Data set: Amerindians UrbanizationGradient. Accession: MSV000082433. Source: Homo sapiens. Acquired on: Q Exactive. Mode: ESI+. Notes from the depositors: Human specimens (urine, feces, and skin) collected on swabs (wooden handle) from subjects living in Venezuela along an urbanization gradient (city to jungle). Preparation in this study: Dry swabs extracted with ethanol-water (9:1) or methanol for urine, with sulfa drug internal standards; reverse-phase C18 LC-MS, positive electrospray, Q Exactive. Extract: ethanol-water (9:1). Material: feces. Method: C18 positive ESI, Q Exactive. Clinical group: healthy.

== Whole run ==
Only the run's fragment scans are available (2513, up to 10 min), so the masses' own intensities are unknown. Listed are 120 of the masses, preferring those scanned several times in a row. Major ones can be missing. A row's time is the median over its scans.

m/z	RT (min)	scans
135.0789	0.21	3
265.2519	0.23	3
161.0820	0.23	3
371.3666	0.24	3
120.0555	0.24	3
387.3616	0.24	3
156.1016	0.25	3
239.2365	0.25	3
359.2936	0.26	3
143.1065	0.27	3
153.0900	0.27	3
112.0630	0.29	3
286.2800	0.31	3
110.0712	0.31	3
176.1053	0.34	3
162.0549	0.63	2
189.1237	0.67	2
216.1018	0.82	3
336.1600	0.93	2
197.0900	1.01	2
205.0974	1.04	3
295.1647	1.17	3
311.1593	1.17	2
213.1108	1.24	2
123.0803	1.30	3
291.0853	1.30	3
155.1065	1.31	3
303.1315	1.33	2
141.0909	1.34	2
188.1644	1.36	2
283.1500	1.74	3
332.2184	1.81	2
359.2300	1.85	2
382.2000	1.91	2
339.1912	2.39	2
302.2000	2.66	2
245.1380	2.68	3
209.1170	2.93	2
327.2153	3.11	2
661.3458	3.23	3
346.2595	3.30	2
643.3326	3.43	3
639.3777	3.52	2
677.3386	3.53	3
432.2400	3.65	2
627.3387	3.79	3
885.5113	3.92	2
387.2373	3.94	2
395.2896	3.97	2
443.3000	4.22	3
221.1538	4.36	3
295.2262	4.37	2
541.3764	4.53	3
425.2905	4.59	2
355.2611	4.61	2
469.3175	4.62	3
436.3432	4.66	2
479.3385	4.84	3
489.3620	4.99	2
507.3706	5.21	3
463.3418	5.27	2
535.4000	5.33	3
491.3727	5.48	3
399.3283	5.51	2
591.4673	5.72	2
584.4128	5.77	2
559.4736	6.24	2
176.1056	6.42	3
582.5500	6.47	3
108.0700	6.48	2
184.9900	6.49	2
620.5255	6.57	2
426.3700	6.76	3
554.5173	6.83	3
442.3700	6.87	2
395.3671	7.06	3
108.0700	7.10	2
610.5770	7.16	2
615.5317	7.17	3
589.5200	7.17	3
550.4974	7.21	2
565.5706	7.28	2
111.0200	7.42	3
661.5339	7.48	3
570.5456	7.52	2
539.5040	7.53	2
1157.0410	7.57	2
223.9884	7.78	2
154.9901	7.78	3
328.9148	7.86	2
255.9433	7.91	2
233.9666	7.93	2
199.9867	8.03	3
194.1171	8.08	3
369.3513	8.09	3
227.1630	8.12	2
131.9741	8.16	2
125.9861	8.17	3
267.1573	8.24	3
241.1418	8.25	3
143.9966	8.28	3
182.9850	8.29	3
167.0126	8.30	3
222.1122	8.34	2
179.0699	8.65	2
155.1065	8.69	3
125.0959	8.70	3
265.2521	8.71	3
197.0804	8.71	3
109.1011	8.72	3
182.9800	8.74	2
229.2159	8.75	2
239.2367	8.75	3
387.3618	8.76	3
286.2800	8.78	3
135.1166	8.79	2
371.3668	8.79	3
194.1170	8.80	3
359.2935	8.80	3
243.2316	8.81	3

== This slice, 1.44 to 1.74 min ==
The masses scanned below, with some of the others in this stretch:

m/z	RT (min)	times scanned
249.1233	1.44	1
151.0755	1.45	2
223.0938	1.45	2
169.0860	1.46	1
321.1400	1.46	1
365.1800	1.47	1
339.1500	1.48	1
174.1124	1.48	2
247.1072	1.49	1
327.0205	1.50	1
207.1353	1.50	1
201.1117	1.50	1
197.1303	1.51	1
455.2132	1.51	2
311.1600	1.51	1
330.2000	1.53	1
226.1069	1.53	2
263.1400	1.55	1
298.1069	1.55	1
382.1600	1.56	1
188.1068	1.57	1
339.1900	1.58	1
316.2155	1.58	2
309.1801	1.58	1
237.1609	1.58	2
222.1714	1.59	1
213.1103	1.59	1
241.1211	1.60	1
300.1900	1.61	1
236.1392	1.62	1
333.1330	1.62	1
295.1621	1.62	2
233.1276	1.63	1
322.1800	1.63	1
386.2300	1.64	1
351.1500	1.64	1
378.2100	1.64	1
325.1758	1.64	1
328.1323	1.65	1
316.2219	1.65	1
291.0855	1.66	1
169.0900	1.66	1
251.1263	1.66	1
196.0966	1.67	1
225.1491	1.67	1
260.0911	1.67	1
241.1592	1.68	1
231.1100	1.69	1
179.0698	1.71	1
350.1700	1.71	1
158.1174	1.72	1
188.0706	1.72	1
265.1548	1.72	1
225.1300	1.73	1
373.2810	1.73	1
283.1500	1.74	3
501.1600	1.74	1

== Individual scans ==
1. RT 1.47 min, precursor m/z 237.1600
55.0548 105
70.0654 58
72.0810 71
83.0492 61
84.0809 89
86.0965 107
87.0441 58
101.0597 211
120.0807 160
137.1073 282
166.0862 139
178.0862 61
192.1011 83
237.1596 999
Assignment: Ion formula probably C13H21N2O2+.
Assigned peaks:
- 237.1596 = C13H21N2O2+ (precursor)
- 192.1011 = C11H14NO2+ (loss of C2H7N)
- 178.0862 = C10H12NO2+ (loss of C3H9N)
- 166.0862 = C9H12NO2+ (loss of C4H9N)
- 137.1073 = C8H13N2+
- 120.0807 = C8H10N+
- 101.0597 = C5H9O2+
- 87.0441 = C4H7O2+
- 86.0965 = C5H12N+
- 84.0809 = C5H10N+
- 83.0492 = C5H7O+
- 72.0810 = C4H10N+
- 70.0654 = C4H8N+
- 55.0548 = C4H7+

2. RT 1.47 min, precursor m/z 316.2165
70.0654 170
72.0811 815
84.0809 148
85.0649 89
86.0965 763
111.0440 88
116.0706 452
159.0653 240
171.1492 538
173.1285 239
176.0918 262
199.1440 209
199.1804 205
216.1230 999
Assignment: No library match. Formula: undetermined. Small ions: 116.0706 C5H10NO2+, 86.0965 C5H12N+, 84.0809 C5H10N+, 72.0811 C4H10N+, 70.0654 C4H8N+. Often a marker: 86.0965 (leucine or isoleucine immonium), 70.0654 (proline immonium); isomers are possible.

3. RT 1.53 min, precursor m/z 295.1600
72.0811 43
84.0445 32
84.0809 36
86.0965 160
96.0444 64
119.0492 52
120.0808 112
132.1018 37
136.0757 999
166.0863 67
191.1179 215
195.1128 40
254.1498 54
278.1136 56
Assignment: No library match. Formula: undetermined. Small ions: 120.0808 C8H10N+, 86.0965 C5H12N+. Often a marker: 86.0965 (leucine or isoleucine immonium); isomers are possible.

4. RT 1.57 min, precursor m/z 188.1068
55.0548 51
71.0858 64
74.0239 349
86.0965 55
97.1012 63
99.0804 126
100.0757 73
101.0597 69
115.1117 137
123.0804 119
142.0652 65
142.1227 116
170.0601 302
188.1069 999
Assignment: Ion formula probably C12H14NO+. This scan alone may not settle the call.

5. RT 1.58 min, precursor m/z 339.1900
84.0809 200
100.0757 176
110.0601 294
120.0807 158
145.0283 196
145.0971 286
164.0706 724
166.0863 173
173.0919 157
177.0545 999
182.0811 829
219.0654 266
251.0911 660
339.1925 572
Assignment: Ion formula probably C17H27N2O5+. The call may need more than this one scan.
Assigned peaks:
- 339.1925 = C17H27N2O5+ (precursor)
- 251.0911 = C13H15O5+ (loss of C4H12N2)
- 182.0811 = C9H12NO3+
- 177.0545 = C10H9O3+
- 173.0919 = C7H13N2O3+
- 166.0863 = C9H12NO2+
- 164.0706 = C9H10NO2+
- 145.0971 = C6H13N2O2+
- 145.0283 = C9H5O2+
- 120.0807 = C8H10N+
- 110.0601 = C6H8NO+
- 100.0757 = C5H10NO+
- 84.0809 = C5H10N+

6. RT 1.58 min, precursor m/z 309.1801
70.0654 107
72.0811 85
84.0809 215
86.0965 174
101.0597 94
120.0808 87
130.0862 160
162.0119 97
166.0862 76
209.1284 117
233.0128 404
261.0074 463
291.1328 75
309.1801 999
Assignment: Ion formula probably C16H25N2O4+. This scan alone may not settle the call.
Assigned peaks:
- 309.1801 = C16H25N2O4+ (precursor)
- 209.1284 = C11H17N2O2+
- 166.0862 = C9H12NO2+
- 130.0862 = C6H12NO2+
- 120.0808 = C8H10N+
- 101.0597 = C5H9O2+
- 86.0965 = C5H12N+
- 84.0809 = C5H10N+
- 72.0811 = C4H10N+
- 70.0654 = C4H8N+

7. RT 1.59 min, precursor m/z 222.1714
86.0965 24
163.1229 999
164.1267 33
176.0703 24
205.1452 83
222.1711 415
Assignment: Likely formula C11H19N5 ([M+H]+, ion C11H20N5+).
Assigned peaks:
- 222.1711 = C11H20N5+ (precursor)
- 205.1452 = C11H17N4+ (loss of NH3)
- 163.1229 = C10H15N2+ (loss of CH5N3)

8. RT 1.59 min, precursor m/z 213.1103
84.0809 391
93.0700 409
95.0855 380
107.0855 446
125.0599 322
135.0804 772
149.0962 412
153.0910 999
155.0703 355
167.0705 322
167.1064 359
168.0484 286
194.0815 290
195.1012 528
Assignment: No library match. Formula: undetermined. Small ions: 107.0855 C8H11+, 95.0855 C7H11+, 93.0700 C7H9+, 84.0809 C5H10N+. Often a marker: 84.0809 (lysine or pipecolate immonium); isomers are possible.

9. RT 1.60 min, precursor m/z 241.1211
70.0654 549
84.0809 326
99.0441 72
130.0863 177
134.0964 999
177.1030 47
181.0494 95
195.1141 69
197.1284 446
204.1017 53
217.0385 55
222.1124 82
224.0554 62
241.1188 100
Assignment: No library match. Formula: undetermined. Small ions: 134.0964 C9H12N+, 84.0809 C5H10N+, 70.0654 C4H8N+. Often a marker: 84.0809 (lysine or pipecolate immonium), 70.0654 (proline immonium); isomers are possible.

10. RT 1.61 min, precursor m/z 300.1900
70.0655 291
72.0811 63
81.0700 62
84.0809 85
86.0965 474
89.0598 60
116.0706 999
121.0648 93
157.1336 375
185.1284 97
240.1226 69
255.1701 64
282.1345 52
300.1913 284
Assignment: Likely formula C14H25N3O4 ([M+H]+, ion C14H26N3O4+). Likely class: Carboxylic acids and derivatives.
Candidates for C14H25N3O4 [M+H]+, with the chance of each:
- Ala-Ile-Pro, CCC(C)C(NC(=O)C(C)N)C(=O)N1CCCC1C(=O)O: 0.50
- Ala-Leu-Pro, CC(C)CC(NC(=O)C(C)N)C(=O)N1CCCC1C(=O)O: 0.04
- Leu-Ala-Pro, CC(C)CC(N)C(=O)NC(C)C(=O)N1CCCC1C(=O)O: 0.03
- other: 0.43
Assigned peaks:
- 300.1913 = C14H26N3O4+ (precursor)
- 255.1701 = C13H23N2O3+ (loss of CH3NO)
- 240.1226 = C12H18NO4+ (loss of C2H8N2)
- 185.1284 = C9H17N2O2+
- 157.1336 = C8H17N2O+
- 121.0648 = C8H9O+
- 116.0706 = C5H10NO2+
- 86.0965 = C5H12N+
- 84.0809 = C5H10N+
- 81.0700 = C6H9+
- 72.0811 = C4H10N+
- 70.0655 = C4H8N+

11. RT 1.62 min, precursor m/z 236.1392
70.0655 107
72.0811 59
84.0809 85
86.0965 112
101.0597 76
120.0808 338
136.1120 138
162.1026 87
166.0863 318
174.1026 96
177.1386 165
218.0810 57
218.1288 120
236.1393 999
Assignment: Ion formula probably C12H18N3O2+.
Assigned peaks:
- 236.1393 = C12H18N3O2+ (precursor)
- 218.1288 = C12H16N3O+ (loss of H2O)
- 177.1386 = C11H17N2+ (loss of CHNO2)
- 174.1026 = C10H12N3+ (loss of C2H6O2)
- 166.0863 = C9H12NO2+ (loss of C3H6N2)
- 162.1026 = C9H12N3+ (loss of C3H6O2)
- 136.1120 = C9H14N+
- 120.0808 = C8H10N+
- 101.0597 = C5H9O2+
- 86.0965 = C5H12N+
- 84.0809 = C5H10N+
- 72.0811 = C4H10N+
- 70.0655 = C4H8N+

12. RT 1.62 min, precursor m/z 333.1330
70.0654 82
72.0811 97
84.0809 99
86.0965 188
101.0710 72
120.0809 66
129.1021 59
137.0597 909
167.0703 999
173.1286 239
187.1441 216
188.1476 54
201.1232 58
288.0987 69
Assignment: The ion at 167.0703 would be the monomer if this is a proton-bound dimer. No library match. Formula: undetermined. Small ions: 120.0809 C8H10N+, 101.0710 C4H9N2O+, 86.0965 C5H12N+, 84.0809 C5H10N+, 72.0811 C4H10N+, 70.0654 C4H8N+. Often a marker: 86.0965 (leucine or isoleucine immonium); isomers are possible.

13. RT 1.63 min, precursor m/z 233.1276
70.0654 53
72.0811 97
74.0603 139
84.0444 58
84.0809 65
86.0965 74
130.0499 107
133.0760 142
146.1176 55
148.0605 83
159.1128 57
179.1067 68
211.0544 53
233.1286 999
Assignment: Ion formula probably C13H17N2O2+. This scan alone may not settle the call.
Assigned peaks:
- 233.1286 = C13H17N2O2+ (precursor)
- 179.1067 = C11H15O2+ (loss of C2H2N2)
- 133.0760 = C8H9N2+
- 86.0965 = C5H12N+
- 84.0809 = C5H10N+
- 84.0444 = C4H6NO+
- 74.0603 = C3H8NO+
- 72.0811 = C4H10N+
- 70.0654 = C4H8N+

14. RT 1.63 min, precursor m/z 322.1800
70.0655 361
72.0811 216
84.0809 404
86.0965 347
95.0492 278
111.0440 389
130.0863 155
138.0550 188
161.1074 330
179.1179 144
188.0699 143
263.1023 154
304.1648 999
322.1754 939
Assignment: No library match. Formula: undetermined. Small ions: 86.0965 C5H12N+, 84.0809 C5H10N+, 72.0811 C4H10N+, 70.0655 C4H8N+. Often a marker: 86.0965 (leucine or isoleucine immonium), 84.0809 (lysine or pipecolate immonium), 70.0655 (proline immonium); isomers are possible.

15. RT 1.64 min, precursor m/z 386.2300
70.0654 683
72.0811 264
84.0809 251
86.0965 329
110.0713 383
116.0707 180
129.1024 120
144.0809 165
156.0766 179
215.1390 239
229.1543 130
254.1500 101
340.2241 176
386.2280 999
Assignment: Likely formula C18H31N3O6 ([M+H]+, ion C18H32N3O6+).
Assigned peaks:
- 386.2280 = C18H32N3O6+ (precursor)
- 340.2241 = C17H30N3O4+ (loss of CH2O2)
- 254.1500 = C12H20N3O3+
- 229.1543 = C11H21N2O3+
- 215.1390 = C10H19N2O3+
- 156.0766 = C6H10N3O2+
- 144.0809 = C10H10N+
- 129.1024 = C6H13N2O+
- 116.0707 = C5H10NO2+
- 110.0713 = C5H8N3+
- 86.0965 = C5H12N+
- 84.0809 = C5H10N+
- 72.0811 = C4H10N+
- 70.0654 = C4H8N+

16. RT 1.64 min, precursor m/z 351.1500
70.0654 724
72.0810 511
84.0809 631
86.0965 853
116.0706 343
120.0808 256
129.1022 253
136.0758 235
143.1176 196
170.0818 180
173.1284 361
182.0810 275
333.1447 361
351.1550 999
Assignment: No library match. Formula candidates: C12H23N4O8+ 0.12. Small ions: 120.0808 C8H10N+, 116.0706 C5H10NO2+, 86.0965 C5H12N+, 84.0809 C5H10N+, 72.0810 C4H10N+, 70.0654 C4H8N+. Often a marker: 120.0808 (phenylalanine immonium), 86.0965 (leucine or isoleucine immonium), 84.0809 (lysine or pipecolate immonium); isomers are possible.

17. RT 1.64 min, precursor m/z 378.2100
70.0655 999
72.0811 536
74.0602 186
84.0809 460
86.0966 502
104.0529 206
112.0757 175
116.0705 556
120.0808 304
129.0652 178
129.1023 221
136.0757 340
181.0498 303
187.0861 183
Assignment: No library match. Formula: undetermined. Small ions: 120.0808 C8H10N+, 116.0705 C5H10NO2+, 86.0966 C5H12N+, 84.0809 C5H10N+, 74.0602 C3H8NO+, 72.0811 C4H10N+, 70.0655 C4H8N+. Often a marker: 120.0808 (phenylalanine immonium), 86.0966 (leucine or isoleucine immonium), 84.0809 (lysine or pipecolate immonium); isomers are possible.

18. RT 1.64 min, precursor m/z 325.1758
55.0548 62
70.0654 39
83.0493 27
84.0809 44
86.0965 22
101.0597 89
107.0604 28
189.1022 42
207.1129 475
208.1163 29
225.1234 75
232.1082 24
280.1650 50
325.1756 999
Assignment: Likely formula C16H24N2O5 ([M+H]+, ion C16H25N2O5+). This scan alone may not settle the call.
Assigned peaks:
- 325.1756 = C16H25N2O5+ (precursor)
- 225.1234 = C11H17N2O3+
- 207.1129 = C11H15N2O2+
- 189.1022 = C11H13N2O+
- 107.0604 = C6H7N2+
- 101.0597 = C5H9O2+
- 86.0965 = C5H12N+
- 84.0809 = C5H10N+
- 83.0493 = C5H7O+
- 70.0654 = C4H8N+
- 55.0548 = C4H7+

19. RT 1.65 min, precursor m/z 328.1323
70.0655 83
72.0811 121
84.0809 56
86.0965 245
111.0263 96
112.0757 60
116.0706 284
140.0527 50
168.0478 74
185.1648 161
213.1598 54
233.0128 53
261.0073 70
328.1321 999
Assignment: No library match. Formula candidates: C14H22N3O4S+ 0.32. Small ions: 116.0706 C5H10NO2+, 86.0965 C5H12N+, 84.0809 C5H10N+, 72.0811 C4H10N+, 70.0655 C4H8N+. Often a marker: 86.0965 (leucine or isoleucine immonium), 84.0809 (lysine or pipecolate immonium), 70.0655 (proline immonium); isomers are possible.

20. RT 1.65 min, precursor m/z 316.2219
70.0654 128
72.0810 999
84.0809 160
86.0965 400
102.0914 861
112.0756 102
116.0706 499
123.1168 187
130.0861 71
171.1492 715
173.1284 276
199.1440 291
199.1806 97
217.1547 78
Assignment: Likely formula C15H29N3O4 ([M+H]+, ion C15H30N3O4+).
Assigned peaks:
- 217.1547 = C10H21N2O3+ (loss of C5H9NO)
- 199.1806 = C11H23N2O+
- 199.1440 = C10H19N2O2+
- 173.1284 = C8H17N2O2+
- 171.1492 = C9H19N2O+
- 130.0861 = C6H12NO2+
- 123.1168 = C9H15+
- 116.0706 = C5H10NO2+
- 112.0756 = C6H10NO+
- 102.0914 = C5H12NO+
- 86.0965 = C5H12N+
- 84.0809 = C5H10N+
- 72.0810 = C4H10N+
- 70.0654 = C4H8N+

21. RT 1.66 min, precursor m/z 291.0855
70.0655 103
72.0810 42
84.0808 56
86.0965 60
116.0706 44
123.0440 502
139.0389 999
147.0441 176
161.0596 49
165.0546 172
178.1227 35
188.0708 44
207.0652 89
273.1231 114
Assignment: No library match. Formula: undetermined. Small ions: 86.0965 C5H12N+, 84.0808 C5H10N+, 70.0655 C4H8N+.

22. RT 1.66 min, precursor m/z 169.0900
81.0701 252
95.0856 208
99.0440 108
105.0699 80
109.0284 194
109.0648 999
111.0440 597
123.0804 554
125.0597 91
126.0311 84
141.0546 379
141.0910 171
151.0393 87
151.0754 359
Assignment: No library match. Formula: undetermined.

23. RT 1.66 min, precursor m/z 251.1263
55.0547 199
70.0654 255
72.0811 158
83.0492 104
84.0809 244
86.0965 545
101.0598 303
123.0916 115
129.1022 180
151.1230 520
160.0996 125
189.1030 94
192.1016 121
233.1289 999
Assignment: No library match. Formula: undetermined. Small ions: 123.0916 C7H11N2+, 86.0965 C5H12N+, 84.0809 C5H10N+, 72.0811 C4H10N+, 70.0654 C4H8N+, 55.0547 C4H7+. Often a marker: 86.0965 (leucine or isoleucine immonium), 84.0809 (lysine or pipecolate immonium), 70.0654 (proline immonium); isomers are possible.

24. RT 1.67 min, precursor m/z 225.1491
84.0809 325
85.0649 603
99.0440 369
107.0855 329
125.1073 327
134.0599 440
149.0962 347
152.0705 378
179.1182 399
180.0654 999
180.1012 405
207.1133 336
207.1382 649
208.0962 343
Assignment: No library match. Formula: undetermined. Neutral losses: H2O to 207.1382. Small ions: 107.0855 C8H11+.

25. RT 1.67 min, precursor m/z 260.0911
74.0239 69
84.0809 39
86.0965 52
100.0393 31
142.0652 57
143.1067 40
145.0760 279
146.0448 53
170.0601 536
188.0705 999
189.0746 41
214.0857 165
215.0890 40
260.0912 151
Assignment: Ion formula probably C14H14NO4+. Another ion of the same compound would help confirm this.
Assigned peaks:
- 260.0912 = C14H14NO4+ (precursor)
- 214.0857 = C13H12NO2+ (loss of CH2O2)
- 188.0705 = C11H10NO2+ (loss of C3H4O2)
- 170.0601 = C11H8NO+ (loss of C3H6O3)
- 146.0448 = C5H8NO4+
- 142.0652 = C10H8N+
- 74.0239 = C2H4NO2+

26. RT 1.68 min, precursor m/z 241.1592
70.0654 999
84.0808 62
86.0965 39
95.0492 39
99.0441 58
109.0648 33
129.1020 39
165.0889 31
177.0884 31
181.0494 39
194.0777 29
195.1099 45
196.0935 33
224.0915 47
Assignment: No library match. Formula: undetermined.

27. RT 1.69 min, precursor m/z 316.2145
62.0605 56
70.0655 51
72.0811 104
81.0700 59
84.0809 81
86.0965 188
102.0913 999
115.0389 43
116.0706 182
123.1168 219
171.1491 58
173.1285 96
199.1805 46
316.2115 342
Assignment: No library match. Formula: undetermined. Small ions: 123.1168 C9H15+, 116.0706 C5H10NO2+, 86.0965 C5H12N+, 84.0809 C5H10N+, 81.0700 C6H9+, 72.0811 C4H10N+, 70.0655 C4H8N+, 62.0605 C2H8NO+. Often a marker: 86.0965 (leucine or isoleucine immonium); isomers are possible.

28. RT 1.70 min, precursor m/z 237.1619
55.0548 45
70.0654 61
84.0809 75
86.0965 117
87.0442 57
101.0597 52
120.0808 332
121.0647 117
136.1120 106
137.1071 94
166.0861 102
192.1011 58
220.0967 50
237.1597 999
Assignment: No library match. Formula: undetermined. Small ions: 86.0965 C5H12N+, 70.0654 C4H8N+, 55.0548 C4H7+. Often a marker: 86.0965 (leucine or isoleucine immonium), 70.0654 (proline immonium); isomers are possible.

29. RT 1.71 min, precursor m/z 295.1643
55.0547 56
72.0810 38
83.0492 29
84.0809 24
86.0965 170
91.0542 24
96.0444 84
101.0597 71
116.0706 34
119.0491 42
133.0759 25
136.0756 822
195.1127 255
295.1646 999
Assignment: Likely formula C15H22N2O4 ([M+H]+, ion C15H23N2O4+).
Candidates for C15H22N2O4 [M+H]+, with the chance of each:
- H-Tyr-Ile-OH, CCC(C)C(NC(=O)C(N)Cc1ccc(O)cc1)C(=O)O: 0.15
- H-Tyr-Leu-OH, CC(C)CC(NC(=O)C(N)Cc1ccc(O)cc1)C(=O)O: 0.09
- other: 0.76
Assigned peaks:
- 295.1646 = C15H23N2O4+ (precursor)
- 195.1127 = C10H15N2O2+
- 136.0756 = C8H10NO+
- 119.0491 = C8H7O+
- 116.0706 = C5H10NO2+
- 101.0597 = C5H9O2+
- 96.0444 = C5H6NO+
- 86.0965 = C5H12N+
- 72.0810 = C4H10N+
- 55.0547 = C4H7+

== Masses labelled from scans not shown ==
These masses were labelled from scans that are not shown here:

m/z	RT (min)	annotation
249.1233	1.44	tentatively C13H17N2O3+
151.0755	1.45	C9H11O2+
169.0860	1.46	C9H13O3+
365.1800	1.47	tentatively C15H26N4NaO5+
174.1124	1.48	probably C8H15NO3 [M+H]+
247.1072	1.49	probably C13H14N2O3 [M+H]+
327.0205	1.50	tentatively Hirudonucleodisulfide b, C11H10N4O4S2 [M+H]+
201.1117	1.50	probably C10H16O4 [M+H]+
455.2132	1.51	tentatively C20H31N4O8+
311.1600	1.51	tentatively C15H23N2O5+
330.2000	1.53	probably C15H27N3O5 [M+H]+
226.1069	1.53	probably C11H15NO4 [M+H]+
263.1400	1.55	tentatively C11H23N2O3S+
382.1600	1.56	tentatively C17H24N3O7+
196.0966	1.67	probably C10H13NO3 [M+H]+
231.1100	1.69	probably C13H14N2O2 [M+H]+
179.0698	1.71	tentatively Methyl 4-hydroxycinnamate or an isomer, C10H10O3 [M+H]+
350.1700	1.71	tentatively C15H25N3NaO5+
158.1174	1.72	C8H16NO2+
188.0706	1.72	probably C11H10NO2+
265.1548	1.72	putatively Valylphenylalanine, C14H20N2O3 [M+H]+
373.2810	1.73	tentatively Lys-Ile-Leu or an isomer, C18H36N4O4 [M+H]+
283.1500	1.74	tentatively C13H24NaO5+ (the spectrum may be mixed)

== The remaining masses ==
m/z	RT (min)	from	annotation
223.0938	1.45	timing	probably [M+Na]+ of the molecule that gives 201.1117 (C10H16O4)
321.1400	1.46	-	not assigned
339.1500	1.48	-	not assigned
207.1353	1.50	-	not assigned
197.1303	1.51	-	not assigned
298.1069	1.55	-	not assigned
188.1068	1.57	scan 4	tentatively C12H14NO+
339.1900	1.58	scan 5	tentatively C17H27N2O5+
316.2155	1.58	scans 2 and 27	not assigned
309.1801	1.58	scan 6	tentatively C16H25N2O4+
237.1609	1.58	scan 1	tentatively C13H21N2O2+
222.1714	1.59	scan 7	probably C11H19N5 [M+H]+
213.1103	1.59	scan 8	not assigned
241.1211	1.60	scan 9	not assigned
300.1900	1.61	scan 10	probably C14H25N3O4 [M+H]+
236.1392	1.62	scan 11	tentatively C12H18N3O2+
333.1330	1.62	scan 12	not assigned
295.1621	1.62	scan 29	probably C15H22N2O4 [M+H]+
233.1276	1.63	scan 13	tentatively C13H17N2O2+
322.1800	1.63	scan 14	not assigned
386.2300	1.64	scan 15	probably C18H31N3O6 [M+H]+
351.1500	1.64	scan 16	not assigned
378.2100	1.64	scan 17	not assigned
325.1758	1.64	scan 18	probably C16H24N2O5 [M+H]+
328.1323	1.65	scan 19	not assigned
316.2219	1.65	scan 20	probably C15H29N3O4 [M+H]+
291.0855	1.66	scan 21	not assigned
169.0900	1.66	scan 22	not assigned
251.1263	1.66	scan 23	not assigned
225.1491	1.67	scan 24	not assigned
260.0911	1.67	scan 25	tentatively C14H14NO4+
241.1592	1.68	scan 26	not assigned
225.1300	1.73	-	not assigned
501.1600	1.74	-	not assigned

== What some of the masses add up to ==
- At 1.50 min, 2 masses probably come from one molecule, C10H16O4: 201.1117 [M+H]+ and 223.0938 [M+Na]+.